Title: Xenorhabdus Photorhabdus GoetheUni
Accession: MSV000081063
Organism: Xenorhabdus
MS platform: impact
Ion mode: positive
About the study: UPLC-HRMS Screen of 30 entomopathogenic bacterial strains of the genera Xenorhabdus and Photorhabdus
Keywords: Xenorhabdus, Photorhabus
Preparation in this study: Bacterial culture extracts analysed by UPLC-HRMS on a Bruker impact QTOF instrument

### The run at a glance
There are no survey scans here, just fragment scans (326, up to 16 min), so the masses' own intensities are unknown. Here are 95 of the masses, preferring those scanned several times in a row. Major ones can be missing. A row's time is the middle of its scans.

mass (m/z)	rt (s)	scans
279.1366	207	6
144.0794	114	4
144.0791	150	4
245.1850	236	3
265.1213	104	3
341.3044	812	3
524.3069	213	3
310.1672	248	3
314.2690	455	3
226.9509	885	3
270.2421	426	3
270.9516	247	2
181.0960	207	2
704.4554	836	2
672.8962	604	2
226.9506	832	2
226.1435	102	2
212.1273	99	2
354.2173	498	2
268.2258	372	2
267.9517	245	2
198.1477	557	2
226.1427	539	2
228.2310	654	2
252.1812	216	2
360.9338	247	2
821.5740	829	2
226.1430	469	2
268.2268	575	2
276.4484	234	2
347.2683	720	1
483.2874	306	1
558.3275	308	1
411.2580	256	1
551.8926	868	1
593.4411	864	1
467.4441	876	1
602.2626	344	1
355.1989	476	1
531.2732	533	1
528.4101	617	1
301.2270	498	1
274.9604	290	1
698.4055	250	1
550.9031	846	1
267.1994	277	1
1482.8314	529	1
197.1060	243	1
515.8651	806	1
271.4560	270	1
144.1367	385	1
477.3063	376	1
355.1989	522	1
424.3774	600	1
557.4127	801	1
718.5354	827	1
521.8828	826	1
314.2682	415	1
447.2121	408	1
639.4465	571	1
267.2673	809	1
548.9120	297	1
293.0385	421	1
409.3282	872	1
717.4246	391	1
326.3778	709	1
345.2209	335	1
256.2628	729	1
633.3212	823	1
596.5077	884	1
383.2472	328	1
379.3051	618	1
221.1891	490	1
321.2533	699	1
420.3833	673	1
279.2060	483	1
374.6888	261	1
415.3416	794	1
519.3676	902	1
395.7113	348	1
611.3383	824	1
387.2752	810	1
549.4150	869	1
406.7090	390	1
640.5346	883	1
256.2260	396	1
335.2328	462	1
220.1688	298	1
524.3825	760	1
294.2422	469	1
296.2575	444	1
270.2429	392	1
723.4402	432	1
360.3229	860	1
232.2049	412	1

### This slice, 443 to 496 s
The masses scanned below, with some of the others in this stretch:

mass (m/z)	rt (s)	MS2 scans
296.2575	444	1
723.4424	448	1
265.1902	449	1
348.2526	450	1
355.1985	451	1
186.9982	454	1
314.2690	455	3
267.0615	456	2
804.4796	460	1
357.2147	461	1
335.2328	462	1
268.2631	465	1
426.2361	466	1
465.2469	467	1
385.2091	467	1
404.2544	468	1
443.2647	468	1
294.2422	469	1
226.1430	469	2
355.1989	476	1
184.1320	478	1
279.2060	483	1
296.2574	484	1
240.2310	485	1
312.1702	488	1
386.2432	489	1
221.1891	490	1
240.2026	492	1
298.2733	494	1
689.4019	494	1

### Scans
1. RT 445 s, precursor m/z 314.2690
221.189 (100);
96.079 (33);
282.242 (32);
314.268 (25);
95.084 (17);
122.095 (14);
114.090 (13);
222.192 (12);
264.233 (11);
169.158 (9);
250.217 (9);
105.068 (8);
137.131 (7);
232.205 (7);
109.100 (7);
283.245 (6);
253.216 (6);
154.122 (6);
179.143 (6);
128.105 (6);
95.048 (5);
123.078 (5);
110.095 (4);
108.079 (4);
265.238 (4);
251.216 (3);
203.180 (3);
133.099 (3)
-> C18H36NO3+; most likely C18H35NO3 as [M+H]+. No structure assigned. Estimated probability 0.95.
Fragment ions: 95.048 = C6H7O+; 95.084 = C7H11+; 96.079 = C6H10N+; 105.068 = C8H9+; 109.100 = C8H13+; 114.090 = C6H12NO+; 122.095 = C8H12N+; 123.078 = C8H11O+; 128.105 = C7H14NO+; 137.131 = C10H17+; 154.122 = C9H16NO+; 169.158 = C11H21O+; 221.189 = C15H25O+; 232.205 = C16H26N+; 250.217 = C16H28NO+; 253.216 = C16H29O2+ (C2H7NO lost); 264.233 = C17H30NO+; 282.242 = C17H32NO2+ (CH4O lost); 314.268 = precursor

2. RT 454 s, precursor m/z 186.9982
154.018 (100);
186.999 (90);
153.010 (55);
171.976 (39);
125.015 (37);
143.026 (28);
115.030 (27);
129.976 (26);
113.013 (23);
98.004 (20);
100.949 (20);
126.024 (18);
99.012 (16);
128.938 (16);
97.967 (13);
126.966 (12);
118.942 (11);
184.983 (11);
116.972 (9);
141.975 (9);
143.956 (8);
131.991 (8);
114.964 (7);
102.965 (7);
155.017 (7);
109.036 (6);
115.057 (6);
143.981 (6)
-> C6H7N2OS2+; most likely C6H6N2OS2 as [M+H]+. No structure assigned. Estimated probability 0.78.
Fragment ions: 97.967 = C3NOS+ (C3H7NS lost); 98.004 = C4H4NS+ (C2H3NOS lost); 100.949 = C3HS2+ (C3H6N2O lost); 102.965 = C3H3S2+ (C3H4N2O lost); 114.964 = C4H3S2+ (C2H4N2O lost); 115.030 = C4H7N2S+ (C2OS lost); 125.015 = C5H5N2S+ (CH2OS lost); 126.966 = C5H3S2+ (CH4N2O lost); 129.976 = C4H4NS2+ (C2H3NO lost); 131.991 = C4H6NS2+ (C2HNO lost); 141.975 = C5H4NS2+ (CH3NO lost); 143.026 = C5H7N2OS+ (CS lost); 143.956 = C4H2NOS2+ (C2H5N lost); 153.010 = C6H5N2OS+ (H2S lost); 186.999 = precursor

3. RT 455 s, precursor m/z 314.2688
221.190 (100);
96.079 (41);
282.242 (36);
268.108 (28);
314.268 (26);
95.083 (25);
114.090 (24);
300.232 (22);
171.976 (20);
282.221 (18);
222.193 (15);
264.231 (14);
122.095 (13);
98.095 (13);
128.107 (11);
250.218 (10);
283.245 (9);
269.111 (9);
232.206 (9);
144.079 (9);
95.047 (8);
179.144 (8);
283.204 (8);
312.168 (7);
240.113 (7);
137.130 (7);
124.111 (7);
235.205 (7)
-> C18H36NO3+; most likely C18H35NO3 as [M+H]+. No structure assigned. Estimated probability 0.97.
Fragment ions: 95.047 = C6H7O+; 95.083 = C7H11+; 96.079 = C6H10N+; 98.095 = C6H12N+; 114.090 = C6H12NO+; 122.095 = C8H12N+; 124.111 = C8H14N+; 128.107 = C7H14NO+; 137.130 = C10H17+; 221.190 = C15H25O+; 232.206 = C16H26N+; 235.205 = C16H27O+; 264.231 = C17H30NO+; 282.242 = C17H32NO2+ (CH4O lost); 314.268 = precursor

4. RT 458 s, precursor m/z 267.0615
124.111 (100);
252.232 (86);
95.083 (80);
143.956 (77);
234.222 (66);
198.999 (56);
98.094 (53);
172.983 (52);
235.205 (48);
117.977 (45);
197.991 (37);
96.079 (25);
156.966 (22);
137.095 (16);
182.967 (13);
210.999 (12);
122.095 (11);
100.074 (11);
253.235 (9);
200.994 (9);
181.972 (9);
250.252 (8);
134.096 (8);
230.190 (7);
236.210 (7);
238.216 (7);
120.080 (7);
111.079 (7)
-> Mass differences fit C4H8 to 210.999, C5H8 to 198.999. Fragments with one fitting formula: 98.094 C6H12N+. No formula scored well. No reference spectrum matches.

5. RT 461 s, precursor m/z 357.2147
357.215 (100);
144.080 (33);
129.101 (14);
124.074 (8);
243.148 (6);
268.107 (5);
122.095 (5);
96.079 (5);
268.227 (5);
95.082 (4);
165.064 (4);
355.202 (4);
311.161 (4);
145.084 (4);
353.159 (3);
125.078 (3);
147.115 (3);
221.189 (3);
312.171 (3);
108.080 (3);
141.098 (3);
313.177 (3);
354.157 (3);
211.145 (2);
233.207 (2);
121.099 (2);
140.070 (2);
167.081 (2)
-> C19H30N2NaO3+; most likely C19H30N2O3 as [M+Na]+. No structure assigned. This ion alone may not settle the call. Estimated probability 0.73.
Fragment ions: 108.080 = C7H10N+; 122.095 = C8H12N+; 124.074 = C7H10NO+; 129.101 = C6H13N2O+; 140.070 = C7H10NO2+; 141.098 = C5H14N2NaO+; 144.080 = C10H10N+; 147.115 = C11H15+; 221.189 = C15H25O+; 243.148 = C15H19N2O+; 311.161 = C18H24NaO3+ (CH6N2 lost); 313.177 = C18H26NaO3+ (CH4N2 lost); 357.215 = precursor

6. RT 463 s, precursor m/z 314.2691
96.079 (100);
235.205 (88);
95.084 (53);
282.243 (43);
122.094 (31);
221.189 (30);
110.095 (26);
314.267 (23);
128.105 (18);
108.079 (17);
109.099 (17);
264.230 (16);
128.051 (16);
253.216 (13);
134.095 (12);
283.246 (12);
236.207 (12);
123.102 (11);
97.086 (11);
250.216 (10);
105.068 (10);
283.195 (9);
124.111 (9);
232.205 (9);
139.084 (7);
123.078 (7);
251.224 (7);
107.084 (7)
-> C18H36NO3+; most likely C18H35NO3 as [M+H]+. No structure assigned. Estimated probability 0.91.
Fragment ions: 95.084 = C7H11+; 96.079 = C6H10N+; 105.068 = C8H9+; 107.084 = C8H11+; 108.079 = C7H10N+; 109.099 = C8H13+; 110.095 = C7H12N+; 122.094 = C8H12N+; 123.078 = C8H11O+; 124.111 = C8H14N+; 128.105 = C7H14NO+; 134.095 = C9H12N+; 221.189 = C15H25O+; 232.205 = C16H26N+; 235.205 = C16H27O+; 250.216 = C16H28NO+; 253.216 = C16H29O2+ (C2H7NO lost); 264.230 = C17H30NO+; 282.243 = C17H32NO2+ (CH4O lost); 314.267 = precursor

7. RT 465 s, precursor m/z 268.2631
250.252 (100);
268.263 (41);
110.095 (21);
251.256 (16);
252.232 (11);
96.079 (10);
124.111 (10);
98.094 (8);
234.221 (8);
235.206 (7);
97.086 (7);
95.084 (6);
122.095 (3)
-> The ion is C17H34NO+. Estimated probability 0.98.
Fragment ions: 95.084 = C7H11+; 96.079 = C6H10N+; 98.094 = C6H12N+; 110.095 = C7H12N+; 124.111 = C8H14N+; 234.221 = C16H28N+; 250.252 = C17H32N+ (H2O lost); 252.232 = C16H30NO+ (CH4 lost); 268.263 = precursor

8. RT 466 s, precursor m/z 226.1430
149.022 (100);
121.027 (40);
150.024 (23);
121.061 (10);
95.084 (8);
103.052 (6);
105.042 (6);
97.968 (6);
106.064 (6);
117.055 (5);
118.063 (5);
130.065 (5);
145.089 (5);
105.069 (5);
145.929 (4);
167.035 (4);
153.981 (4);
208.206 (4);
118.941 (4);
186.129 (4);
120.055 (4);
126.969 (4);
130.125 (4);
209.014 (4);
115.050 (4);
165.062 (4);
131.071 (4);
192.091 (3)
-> Tentative composition C12H20NO3+. Some main peaks are unassigned, so the spectrum may be mixed.

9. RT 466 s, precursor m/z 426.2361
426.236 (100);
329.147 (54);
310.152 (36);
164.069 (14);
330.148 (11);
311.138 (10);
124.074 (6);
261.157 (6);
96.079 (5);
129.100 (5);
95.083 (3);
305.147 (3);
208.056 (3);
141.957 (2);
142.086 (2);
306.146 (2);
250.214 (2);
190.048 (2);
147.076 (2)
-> Ranked ion formulas (unconfirmed): C24H32N3O4+, score 0.35. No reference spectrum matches.

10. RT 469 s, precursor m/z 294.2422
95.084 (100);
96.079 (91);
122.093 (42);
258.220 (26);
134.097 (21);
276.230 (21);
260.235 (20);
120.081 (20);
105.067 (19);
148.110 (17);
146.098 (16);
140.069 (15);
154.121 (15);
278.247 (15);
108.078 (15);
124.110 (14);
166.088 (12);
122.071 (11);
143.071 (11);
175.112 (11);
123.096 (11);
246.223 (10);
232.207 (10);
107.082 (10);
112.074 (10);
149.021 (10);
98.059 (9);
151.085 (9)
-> Tentative composition C18H32NO2+. Estimated probability 0.84.
Fragment ions: 95.084 = C7H11+; 96.079 = C6H10N+; 98.059 = C5H8NO+; 108.078 = C7H10N+; 112.074 = C6H10NO+; 120.081 = C8H10N+; 124.110 = C8H14N+; 134.097 = C9H12N+; 140.069 = C7H10NO2+; 148.110 = C10H14N+; 154.121 = C9H16NO+; 258.220 = C18H28N+ (2 H2O lost); 276.230 = C18H30NO+ (H2O lost)

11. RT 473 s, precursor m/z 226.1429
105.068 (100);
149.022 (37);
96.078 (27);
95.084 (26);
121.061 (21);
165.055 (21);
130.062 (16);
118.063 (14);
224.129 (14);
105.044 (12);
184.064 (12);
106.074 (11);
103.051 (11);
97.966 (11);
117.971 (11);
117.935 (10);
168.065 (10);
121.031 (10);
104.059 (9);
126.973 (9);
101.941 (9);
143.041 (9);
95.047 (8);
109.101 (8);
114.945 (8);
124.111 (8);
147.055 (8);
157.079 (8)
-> Tentative composition C12H20NO3+. Estimated probability 0.87.
Fragment ions: 95.047 = C6H7O+; 95.084 = C7H11+; 96.078 = C6H10N+; 105.068 = C8H9+; 109.101 = C8H13+; 118.063 = C8H8N+; 124.111 = C8H14N+; 130.062 = C9H8N+; 168.065 = C8H10NO3+ (C4H10 lost)

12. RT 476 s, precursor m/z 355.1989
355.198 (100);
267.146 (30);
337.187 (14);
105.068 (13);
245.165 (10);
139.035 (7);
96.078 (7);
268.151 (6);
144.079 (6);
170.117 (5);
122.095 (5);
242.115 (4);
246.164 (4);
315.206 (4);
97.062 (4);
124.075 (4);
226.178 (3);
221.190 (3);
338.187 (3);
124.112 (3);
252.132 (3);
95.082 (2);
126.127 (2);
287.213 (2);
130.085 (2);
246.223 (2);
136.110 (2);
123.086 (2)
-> Tentative composition C21H27N2O3+. Estimated probability 0.51.
Fragment ions: 96.078 = C6H10N+; 105.068 = C8H9+; 122.095 = C8H12N+; 124.075 = C7H10NO+; 124.112 = C8H14N+; 126.127 = C8H16N+; 130.085 = C6H12NO2+; 136.110 = C9H14N+; 144.079 = C10H10N+; 170.117 = C9H16NO2+; 242.115 = C15H16NO2+; 245.165 = C15H21N2O+; 267.146 = C17H19N2O+ (C4H8O2 lost); 337.187 = C21H25N2O2+ (H2O lost); 355.198 = precursor

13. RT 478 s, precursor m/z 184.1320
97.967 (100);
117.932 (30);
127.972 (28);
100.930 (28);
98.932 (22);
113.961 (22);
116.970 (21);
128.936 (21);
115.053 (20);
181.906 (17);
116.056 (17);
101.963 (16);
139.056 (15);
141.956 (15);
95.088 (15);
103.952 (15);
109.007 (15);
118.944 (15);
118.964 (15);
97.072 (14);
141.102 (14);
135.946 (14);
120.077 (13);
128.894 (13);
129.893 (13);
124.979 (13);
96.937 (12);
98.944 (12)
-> Tentative composition C10H18NO2+. Some main peaks are unassigned, so the spectrum may be mixed.

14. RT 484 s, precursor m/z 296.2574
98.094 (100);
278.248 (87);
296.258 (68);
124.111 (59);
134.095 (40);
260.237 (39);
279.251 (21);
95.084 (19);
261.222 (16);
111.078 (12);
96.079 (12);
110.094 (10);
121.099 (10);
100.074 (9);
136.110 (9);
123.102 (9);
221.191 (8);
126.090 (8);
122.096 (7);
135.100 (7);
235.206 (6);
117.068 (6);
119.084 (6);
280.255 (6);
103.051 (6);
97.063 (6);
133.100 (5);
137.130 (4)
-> C18H34NO2+; most likely C18H33NO2 as [M+H]+. No structure assigned. Estimated probability 0.82.
Fragment ions: 95.084 = C7H11+; 96.079 = C6H10N+; 97.063 = C6H9O+; 98.094 = C6H12N+; 100.074 = C5H10NO+; 110.094 = C7H12N+; 111.078 = C7H11O+; 117.068 = C9H9+; 119.084 = C9H11+; 121.099 = C9H13+; 122.096 = C8H12N+; 124.111 = C8H14N+; 126.090 = C7H12NO+; 133.100 = C10H13+; 134.095 = C9H12N+; 136.110 = C9H14N+; 137.130 = C10H17+; 235.206 = C16H27O+ (C2H7NO lost); 260.237 = C18H30N+ (2 H2O lost); 278.248 = C18H32NO+ (H2O lost); 296.258 = precursor

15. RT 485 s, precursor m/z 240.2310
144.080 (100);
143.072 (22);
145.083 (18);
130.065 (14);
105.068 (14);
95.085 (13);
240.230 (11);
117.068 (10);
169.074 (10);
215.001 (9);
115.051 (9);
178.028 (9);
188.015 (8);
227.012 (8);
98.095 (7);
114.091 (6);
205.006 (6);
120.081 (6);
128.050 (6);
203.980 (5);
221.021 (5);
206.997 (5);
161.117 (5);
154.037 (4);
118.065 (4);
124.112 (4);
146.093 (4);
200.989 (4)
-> The ion is C15H30NO+. This scan alone may not settle the call. Some main peaks are unassigned, so the spectrum may be mixed.

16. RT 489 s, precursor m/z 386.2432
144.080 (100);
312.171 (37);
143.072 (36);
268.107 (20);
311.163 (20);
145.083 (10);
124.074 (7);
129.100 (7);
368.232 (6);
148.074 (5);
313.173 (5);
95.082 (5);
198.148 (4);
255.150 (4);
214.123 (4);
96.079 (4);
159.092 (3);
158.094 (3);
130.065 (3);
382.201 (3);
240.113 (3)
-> Ranked ion formulas (unconfirmed): C22H32N3O3+, score 0.57. Top candidate: [M+H]+ of C22H31N3O3. If C22H32N3O3+: assigned product ions: 368.232 C22H30N3O2+, 312.171 C18H22N3O2+, 311.163 C20H23O3+, 214.123 C14H16NO+, 198.148 C11H20NO2+, 148.074 C9H10NO+, 144.080 C10H10N+, 129.100 C6H13N2O+, 124.074 C7H10NO+. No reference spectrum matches.

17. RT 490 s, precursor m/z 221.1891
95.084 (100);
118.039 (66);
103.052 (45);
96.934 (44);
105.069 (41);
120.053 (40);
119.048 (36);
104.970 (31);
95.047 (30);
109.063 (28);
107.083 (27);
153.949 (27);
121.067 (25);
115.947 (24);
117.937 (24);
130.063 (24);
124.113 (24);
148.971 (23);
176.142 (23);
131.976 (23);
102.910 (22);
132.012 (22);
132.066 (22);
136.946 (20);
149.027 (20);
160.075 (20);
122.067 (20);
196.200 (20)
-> Tentative composition C15H25O+. Some main peaks are unassigned, so the spectrum may be mixed.

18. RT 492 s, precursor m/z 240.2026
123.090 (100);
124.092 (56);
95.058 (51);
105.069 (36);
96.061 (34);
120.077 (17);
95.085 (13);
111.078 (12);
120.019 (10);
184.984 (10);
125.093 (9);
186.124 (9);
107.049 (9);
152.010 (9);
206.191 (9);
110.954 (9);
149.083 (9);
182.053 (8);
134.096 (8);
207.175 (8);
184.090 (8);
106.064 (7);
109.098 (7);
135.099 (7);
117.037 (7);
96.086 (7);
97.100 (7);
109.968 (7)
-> No formula scored well. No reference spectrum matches.

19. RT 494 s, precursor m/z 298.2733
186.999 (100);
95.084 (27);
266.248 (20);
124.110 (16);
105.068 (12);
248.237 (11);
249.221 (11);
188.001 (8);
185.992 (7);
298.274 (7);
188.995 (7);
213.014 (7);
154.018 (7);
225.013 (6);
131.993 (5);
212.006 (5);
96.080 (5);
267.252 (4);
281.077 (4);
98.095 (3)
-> Tentative composition C18H36NO2+. Some main peaks are unassigned, so the spectrum may be mixed.

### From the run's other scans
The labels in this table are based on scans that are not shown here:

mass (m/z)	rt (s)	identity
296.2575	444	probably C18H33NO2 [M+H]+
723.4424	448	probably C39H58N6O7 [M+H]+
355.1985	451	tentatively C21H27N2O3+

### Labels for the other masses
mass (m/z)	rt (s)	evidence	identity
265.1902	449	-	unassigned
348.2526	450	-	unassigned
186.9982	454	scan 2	probably C6H6N2OS2 [M+H]+
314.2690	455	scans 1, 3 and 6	probably C18H35NO3 [M+H]+
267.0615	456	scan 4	unassigned
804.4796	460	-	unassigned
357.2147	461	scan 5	probably C19H30N2O3 [M+Na]+
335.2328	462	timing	probably [M+H]+ of the molecule that gives 357.2147 (C19H30N2O3)
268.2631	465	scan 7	C17H34NO+
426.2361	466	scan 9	unassigned
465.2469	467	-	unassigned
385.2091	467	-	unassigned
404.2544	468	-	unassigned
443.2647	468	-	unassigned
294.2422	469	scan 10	tentatively C18H32NO2+
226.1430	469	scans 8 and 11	tentatively C12H20NO3+ (the spectrum may be mixed)
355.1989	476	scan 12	tentatively C21H27N2O3+
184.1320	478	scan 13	tentatively C10H18NO2+ (the spectrum may be mixed)
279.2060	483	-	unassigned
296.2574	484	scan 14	probably C18H33NO2 [M+H]+
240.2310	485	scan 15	probably C15H30NO+ (the spectrum may be mixed)
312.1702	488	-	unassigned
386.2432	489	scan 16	unassigned
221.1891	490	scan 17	tentatively C15H25O+ (the spectrum may be mixed)
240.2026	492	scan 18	unassigned
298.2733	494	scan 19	tentatively C18H36NO2+ (the spectrum may be mixed)
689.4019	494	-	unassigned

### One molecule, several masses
- At 461 s, 2 masses probably come from one molecule, C19H30N2O3: 357.2147 [M+Na]+ and 335.2328 [M+H]+.